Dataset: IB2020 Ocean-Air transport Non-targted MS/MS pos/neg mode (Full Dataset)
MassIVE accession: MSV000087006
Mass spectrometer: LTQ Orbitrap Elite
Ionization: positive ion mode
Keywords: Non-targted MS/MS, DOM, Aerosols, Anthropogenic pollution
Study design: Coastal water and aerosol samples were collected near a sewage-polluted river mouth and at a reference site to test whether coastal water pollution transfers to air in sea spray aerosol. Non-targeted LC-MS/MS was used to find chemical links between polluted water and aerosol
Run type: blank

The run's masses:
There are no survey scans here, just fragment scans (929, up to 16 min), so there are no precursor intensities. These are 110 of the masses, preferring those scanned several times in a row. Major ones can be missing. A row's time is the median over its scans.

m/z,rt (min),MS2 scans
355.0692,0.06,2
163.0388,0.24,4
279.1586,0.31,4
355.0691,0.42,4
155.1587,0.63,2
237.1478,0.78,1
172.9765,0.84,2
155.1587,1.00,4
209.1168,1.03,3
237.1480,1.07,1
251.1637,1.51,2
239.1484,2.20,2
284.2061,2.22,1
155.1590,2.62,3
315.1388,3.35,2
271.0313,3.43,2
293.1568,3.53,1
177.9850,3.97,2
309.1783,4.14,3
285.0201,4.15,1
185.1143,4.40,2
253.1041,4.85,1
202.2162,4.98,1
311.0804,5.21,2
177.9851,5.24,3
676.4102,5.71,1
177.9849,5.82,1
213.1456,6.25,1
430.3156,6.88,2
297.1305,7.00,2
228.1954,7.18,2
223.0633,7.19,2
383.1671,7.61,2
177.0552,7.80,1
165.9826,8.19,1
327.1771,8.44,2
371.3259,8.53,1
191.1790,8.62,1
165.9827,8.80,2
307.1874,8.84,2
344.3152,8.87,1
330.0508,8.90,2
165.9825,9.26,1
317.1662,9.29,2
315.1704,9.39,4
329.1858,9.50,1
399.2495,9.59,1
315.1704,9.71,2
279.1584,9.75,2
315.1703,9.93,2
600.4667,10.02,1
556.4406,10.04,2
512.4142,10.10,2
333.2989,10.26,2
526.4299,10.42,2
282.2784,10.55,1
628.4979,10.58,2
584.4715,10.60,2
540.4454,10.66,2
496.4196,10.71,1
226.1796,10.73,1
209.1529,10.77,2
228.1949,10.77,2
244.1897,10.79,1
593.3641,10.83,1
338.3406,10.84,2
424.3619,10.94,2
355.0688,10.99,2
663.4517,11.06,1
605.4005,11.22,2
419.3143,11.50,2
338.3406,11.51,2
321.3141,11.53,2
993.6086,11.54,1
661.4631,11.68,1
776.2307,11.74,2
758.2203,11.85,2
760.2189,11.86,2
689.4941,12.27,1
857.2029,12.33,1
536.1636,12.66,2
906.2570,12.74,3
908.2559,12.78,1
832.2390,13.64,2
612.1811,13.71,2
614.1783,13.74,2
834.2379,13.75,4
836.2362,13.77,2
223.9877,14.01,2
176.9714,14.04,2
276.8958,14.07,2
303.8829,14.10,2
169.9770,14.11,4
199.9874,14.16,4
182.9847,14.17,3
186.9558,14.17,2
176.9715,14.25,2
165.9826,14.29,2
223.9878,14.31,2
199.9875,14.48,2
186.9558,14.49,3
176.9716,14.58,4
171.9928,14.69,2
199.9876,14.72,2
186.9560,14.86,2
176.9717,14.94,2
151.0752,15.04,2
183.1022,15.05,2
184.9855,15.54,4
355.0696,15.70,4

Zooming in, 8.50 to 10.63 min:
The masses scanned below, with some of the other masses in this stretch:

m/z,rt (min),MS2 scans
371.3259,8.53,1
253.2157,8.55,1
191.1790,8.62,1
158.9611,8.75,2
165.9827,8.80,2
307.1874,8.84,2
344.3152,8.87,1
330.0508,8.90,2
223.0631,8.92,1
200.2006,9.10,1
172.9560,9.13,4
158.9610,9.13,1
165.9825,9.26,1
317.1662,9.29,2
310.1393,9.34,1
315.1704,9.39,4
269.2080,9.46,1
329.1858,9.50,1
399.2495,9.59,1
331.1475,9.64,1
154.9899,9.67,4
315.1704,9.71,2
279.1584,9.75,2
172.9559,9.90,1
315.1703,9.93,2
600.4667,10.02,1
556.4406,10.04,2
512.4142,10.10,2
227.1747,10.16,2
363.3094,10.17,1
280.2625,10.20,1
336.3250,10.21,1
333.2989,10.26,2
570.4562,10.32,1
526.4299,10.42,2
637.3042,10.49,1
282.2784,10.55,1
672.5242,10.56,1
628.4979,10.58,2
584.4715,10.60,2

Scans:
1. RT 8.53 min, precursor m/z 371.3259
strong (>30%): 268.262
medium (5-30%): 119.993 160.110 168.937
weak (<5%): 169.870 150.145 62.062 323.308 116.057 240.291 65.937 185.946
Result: Best ion formula, uncertain: C21H43N2O3+.
Fragment ions: 268.262 C17H34NO+

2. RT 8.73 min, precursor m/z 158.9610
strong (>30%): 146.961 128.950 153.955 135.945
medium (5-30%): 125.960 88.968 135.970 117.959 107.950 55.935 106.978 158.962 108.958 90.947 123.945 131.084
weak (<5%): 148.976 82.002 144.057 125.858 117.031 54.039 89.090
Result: Likely inorganic or metal-containing ion.

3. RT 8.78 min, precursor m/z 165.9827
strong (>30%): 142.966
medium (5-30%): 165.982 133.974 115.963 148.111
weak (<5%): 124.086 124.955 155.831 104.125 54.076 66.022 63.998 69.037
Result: Likely inorganic or metal-containing ion.

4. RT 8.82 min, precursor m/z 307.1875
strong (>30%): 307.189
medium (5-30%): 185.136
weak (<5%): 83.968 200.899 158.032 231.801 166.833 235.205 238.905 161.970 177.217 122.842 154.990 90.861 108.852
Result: Best ion formula, uncertain: C18H27O4+. A better scan would help confirm this.

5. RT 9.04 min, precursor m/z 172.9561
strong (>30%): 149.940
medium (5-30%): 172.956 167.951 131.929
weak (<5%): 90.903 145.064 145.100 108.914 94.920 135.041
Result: Likely inorganic or metal-containing ion.

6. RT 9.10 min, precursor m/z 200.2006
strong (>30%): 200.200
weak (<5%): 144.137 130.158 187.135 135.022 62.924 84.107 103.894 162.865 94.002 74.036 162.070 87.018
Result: Likely formula C12H25NO ([M+H]+, ion C12H26NO+).

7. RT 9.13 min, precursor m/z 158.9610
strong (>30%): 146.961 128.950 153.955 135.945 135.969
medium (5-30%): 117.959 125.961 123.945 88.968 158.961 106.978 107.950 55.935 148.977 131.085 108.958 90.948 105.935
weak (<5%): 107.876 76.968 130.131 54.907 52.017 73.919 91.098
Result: Likely inorganic or metal-containing ion.

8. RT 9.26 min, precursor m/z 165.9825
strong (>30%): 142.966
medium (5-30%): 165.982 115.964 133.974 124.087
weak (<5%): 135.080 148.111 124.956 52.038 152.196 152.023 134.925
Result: Likely inorganic or metal-containing ion.

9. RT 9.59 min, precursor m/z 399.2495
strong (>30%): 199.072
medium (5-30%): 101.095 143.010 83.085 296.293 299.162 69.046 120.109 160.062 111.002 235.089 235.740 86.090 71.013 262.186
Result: Likely Tri(butoxyethyl)phosphate, CCCCOCCOP(=O)(OCCOCCCC)OCCOCCCC (C18H39O7P, [M+H]+). Class: Organic phosphoric acids and derivatives.
Fragment ions: 71.013 C3H3O2+; 83.085 C6H11+; 101.095 C6H13O+ from *CCOCCCC; 143.010 C2H8O5P+; 199.072 C6H16O5P+; 299.162 C12H28O6P+ from *OP(=O)(OCCOCCCC)OCCOCCCC
Structure candidates for C18H39O7P [M+H]+, most likely first: 0.86 Tri(butoxyethyl)phosphate, CCCCOCCOP(=O)(OCCOCCCC)OCCOCCCC; 0.14 something else

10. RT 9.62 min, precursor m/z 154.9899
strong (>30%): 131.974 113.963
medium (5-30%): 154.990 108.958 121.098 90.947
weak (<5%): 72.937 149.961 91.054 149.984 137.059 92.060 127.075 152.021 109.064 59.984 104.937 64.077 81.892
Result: Likely inorganic or metal-containing ion.

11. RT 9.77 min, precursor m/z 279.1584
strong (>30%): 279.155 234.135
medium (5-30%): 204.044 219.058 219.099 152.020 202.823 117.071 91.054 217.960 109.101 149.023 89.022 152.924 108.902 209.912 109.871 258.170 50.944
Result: Ion formula C16H23O4+; adduct and structure open. A better scan would help confirm this.

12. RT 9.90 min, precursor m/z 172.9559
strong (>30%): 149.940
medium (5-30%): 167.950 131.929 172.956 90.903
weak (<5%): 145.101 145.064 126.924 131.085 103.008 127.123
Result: Likely inorganic or metal-containing ion.

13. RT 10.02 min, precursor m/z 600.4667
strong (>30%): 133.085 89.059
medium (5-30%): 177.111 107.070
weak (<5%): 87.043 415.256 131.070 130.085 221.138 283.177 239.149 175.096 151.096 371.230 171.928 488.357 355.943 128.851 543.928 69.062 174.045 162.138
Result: Likely Polidocanol, CCCCCCCCCCCCOCCOCCOCCOCCOCCOCCOCCOCCOCCO or a close isomer (C30H62O10, [M+NH4]+). Class: Organooxygen compounds.
Fragment ions: 87.043 C4H7O2+; 89.059 C4H9O2+; 107.070 C4H11O3+; 133.085 C6H13O3+; 177.111 C8H17O4+

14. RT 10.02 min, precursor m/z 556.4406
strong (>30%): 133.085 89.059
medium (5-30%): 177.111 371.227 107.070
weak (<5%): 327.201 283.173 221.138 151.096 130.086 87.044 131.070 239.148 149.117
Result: Likely Octaethylene glycol monododecyl ether, CCCCCCCCCCCCOCCOCCOCCOCCOCCOCCOCCOCCO or a close isomer (C28H58O9, [M+NH4]+). Class: Organooxygen compounds.
Fragment ions: 89.059 C4H9O2+; 107.070 C4H11O3+; 133.085 C6H13O3+; 177.111 C8H17O4+; 327.201 C14H31O8+; 371.227 C16H35O9+

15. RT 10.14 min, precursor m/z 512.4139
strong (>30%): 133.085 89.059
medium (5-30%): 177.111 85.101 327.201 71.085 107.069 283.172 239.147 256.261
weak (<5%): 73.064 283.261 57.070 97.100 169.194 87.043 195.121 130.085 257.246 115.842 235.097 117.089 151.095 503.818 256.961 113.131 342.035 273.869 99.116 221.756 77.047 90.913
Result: Tentatively Dodecylheptaglycol, CCCCCCCCCCCCOCCOCCOCCOCCOCCOCCOCCO or a related isomer (C26H54O8, [M+NH4]+). Class: Organooxygen compounds.
Fragment ions: 57.070 C4H9+; 71.085 C5H11+; 73.064 C4H9O+; 85.101 C6H13+; 87.043 C4H7O2+; 89.059 C4H9O2+; 97.100 C7H13+; 107.069 C4H11O3+; 133.085 C6H13O3+; 169.194 C12H25+; 177.111 C8H17O4+; 239.147 C10H23O6+; 256.261 C16H34NO+; 283.172 C12H27O7+; 327.201 C14H31O8+

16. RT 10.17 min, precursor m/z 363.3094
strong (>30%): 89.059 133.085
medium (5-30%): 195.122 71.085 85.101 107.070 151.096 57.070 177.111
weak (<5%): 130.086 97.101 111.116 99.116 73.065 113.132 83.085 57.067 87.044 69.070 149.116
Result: Tentatively 3,6,9,12-Tetraoxatetracosan-1-ol, CCCCCCCCCCCCOCCOCCOCCOCCO or a related isomer (C20H42O5, [M+H]+). Class: Organooxygen compounds.
Fragment ions: 57.070 C4H9+; 71.085 C5H11+; 85.101 C6H13+; 107.070 C4H11O3+; 151.096 C6H15O4+; 195.122 C8H19O5+

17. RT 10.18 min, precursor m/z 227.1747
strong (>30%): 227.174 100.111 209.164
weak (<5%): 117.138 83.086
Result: [M+H]+ of C12H22N2O2; best candidate, uncertain: 1,8-diazacyclotetradecane-2,7-dione, O=C1CCCCC(=O)NCCCCCCN1.
Fragment ions: 100.111 C6H14N+; 209.164 C12H21N2O+; 227.174 C12H23N2O2+ precursor
Structure candidates for C12H22N2O2 [M+H]+, most likely first: 0.65 1,8-diazacyclotetradecane-2,7-dione, O=C1CCCCC(=O)NCCCCCCN1; 0.35 something else

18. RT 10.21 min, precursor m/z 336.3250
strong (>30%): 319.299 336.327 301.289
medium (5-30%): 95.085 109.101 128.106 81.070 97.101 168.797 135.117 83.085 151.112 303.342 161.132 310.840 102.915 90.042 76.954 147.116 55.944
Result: Ion formula C22H42NO+; adduct and structure open.
Fragment ions: 81.070 C6H9+; 83.085 C6H11+; 95.085 C7H11+; 97.101 C7H13+; 109.101 C8H13+; 128.106 C7H14NO+; 135.117 C10H15+; 147.116 C11H15+; 161.132 C12H17+; 301.289 C22H37+; 319.299 C22H39O+; 336.327 C22H42NO+ precursor

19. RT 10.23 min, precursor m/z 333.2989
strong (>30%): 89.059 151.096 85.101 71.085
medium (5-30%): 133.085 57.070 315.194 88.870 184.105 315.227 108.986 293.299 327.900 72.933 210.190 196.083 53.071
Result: Tentatively 2-[2-(2-tridecoxyethoxy)ethoxy]ethanol, CCCCCCCCCCCCCOCCOCCOCCO or a related isomer (C19H40O4, [M+H]+). Class: Organooxygen compounds.
Fragment ions: 57.070 C4H9+; 71.085 C5H11+; 85.101 C6H13+; 151.096 C6H15O4+

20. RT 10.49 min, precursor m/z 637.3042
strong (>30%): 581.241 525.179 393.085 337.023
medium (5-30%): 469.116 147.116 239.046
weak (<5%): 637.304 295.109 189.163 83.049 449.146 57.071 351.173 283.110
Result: [M+H]+ of C33H50O8P2; best candidate, uncertain: CC(C)(C)c1ccc(OP2(=O)OCC3(CO2)COP(=O)(Oc2ccc(C(C)(C)C)cc2C(C)(C)C)OC3)c(C(C)(C)C)c1. A better scan would help confirm this.
Fragment ions: 147.116 C11H15+; 239.046 C11H12O4P+; 393.085 C15H23O8P2+; 469.116 C21H27O8P2+; 525.179 C25H35O8P2+; 581.241 C29H43O8P2+; 637.304 C33H51O8P2+ precursor
Structure candidates for C33H50O8P2 [M+H]+, most likely first: 0.60 CC(C)(C)c1ccc(OP2(=O)OCC3(CO2)COP(=O)(Oc2ccc(C(C)(C)C)cc2C(C)(C)C)OC3)c(C(C)(C)C)c1; 0.40 something else

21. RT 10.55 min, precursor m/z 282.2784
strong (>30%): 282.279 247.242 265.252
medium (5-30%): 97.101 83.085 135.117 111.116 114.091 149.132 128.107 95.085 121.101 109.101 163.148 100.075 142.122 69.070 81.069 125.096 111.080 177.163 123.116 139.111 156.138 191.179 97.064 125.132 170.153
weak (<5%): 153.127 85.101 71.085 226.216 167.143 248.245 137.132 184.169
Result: Tentatively the lipid FA 18:1 amide (C18H35NO, [M+H]+).
Fragment ions: 69.070 C5H9+; 71.085 C5H11+; 81.069 C6H9+; 83.085 C6H11+; 85.101 C6H13+; 95.085 C7H11+; 97.064 C6H9O+; 97.101 C7H13+; 100.075 C5H10NO+; 109.101 C8H13+; 111.080 C7H11O+; 111.116 C8H15+; 114.091 C6H12NO+; 121.101 C9H13+; 123.116 C9H15+; 125.096 C8H13O+; 125.132 C9H17+; 128.107 C7H14NO+; 135.117 C10H15+; 137.132 C10H17+; 139.111 C9H15O+; 142.122 C8H16NO+; 149.132 C11H17+; 153.127 C10H17O+; 156.138 C9H18NO+; 167.143 C11H19O+; 170.153 C10H20NO+; 184.169 C11H22NO+; 226.216 C14H28NO+; 247.242 C18H31+; 265.252 C18H33O+; 282.279 C18H36NO+ precursor

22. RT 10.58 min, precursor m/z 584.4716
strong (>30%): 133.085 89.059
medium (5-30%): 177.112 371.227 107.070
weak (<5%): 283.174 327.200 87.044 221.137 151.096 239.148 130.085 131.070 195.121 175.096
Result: Tentatively CCCCCCCCCCCCCCOCCOCCOCCOCCOCCOCCOCCOCCO or a related isomer (C30H62O9, [M+NH4]+). Class: Organooxygen compounds.
Fragment ions: 89.059 C4H9O2+; 107.070 C4H11O3+; 133.085 C6H13O3+; 177.112 C8H17O4+; 371.227 C16H35O9+

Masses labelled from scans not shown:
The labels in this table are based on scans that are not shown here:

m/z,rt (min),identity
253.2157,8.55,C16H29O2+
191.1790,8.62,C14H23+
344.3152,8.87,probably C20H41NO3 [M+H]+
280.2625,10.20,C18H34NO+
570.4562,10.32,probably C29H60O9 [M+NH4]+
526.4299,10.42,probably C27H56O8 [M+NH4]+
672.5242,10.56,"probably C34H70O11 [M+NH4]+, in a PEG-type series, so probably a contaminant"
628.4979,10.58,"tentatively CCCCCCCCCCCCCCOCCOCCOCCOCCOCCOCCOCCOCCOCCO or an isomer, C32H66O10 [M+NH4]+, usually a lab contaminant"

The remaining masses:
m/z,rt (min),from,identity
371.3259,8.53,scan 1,tentatively C21H43N2O3+
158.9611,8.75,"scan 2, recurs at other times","probably an inorganic or metal-containing ion (perhaps background, or a peak's tail)"
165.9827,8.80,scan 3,probably an inorganic or metal-containing ion
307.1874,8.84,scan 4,tentatively C18H27O4+
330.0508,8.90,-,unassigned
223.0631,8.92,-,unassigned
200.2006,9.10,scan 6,probably C12H25NO [M+H]+
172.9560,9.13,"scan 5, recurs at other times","probably an inorganic or metal-containing ion (perhaps background, or a peak's tail)"
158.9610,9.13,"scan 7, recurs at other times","probably an inorganic or metal-containing ion (perhaps background, or a peak's tail)"
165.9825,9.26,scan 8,probably an inorganic or metal-containing ion
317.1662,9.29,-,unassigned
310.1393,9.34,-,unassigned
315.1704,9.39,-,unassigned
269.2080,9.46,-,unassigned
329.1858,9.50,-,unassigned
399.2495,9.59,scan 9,"likely Tri(butoxyethyl)phosphate, C18H39O7P [M+H]+, usually a lab contaminant"
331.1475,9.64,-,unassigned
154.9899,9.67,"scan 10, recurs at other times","probably an inorganic or metal-containing ion (perhaps background, or a peak's tail)"
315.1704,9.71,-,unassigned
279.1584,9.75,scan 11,probably C16H23O4+
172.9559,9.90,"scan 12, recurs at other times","probably an inorganic or metal-containing ion (perhaps background, or a peak's tail)"
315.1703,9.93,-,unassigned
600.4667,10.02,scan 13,"likely Polidocanol or an isomer, C30H62O10 [M+NH4]+, usually a lab contaminant"
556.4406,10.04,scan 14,"likely Octaethylene glycol monododecyl ether or an isomer, C28H58O9 [M+NH4]+, usually a lab contaminant"
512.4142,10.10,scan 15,"tentatively Dodecylheptaglycol or an isomer, C26H54O8 [M+NH4]+, usually a lab contaminant"
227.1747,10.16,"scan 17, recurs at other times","tentatively 1,8-diazacyclotetradecane-2,7-dione, C12H22N2O2 [M+H]+, usually a lab contaminant (perhaps background, or a peak's tail)"
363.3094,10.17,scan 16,"tentatively 3,6,9,12-Tetraoxatetracosan-1-ol or an isomer, C20H42O5 [M+H]+, usually a lab contaminant"
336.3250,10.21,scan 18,C22H42NO+
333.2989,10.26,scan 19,"tentatively 2-[2-(2-tridecoxyethoxy)ethoxy]ethanol or an isomer, C19H40O4 [M+H]+, usually a lab contaminant"
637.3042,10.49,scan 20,"tentatively CC(C)(C)c1ccc(OP2(=O)OCC3(CO2)COP(=O)(Oc2ccc(C(C)(C)C)cc2C(C)(C)C)OC3)c(C(C)(C)C)c1, C33H50O8P2 [M+H]+, usually a lab contaminant"
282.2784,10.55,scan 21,"tentatively FA 18:1 amide, C18H35NO [M+H]+, usually a lab contaminant"
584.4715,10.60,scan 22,"tentatively CCCCCCCCCCCCCCOCCOCCOCCOCCOCCOCCOCCOCCO or an isomer, C30H62O9 [M+NH4]+, usually a lab contaminant"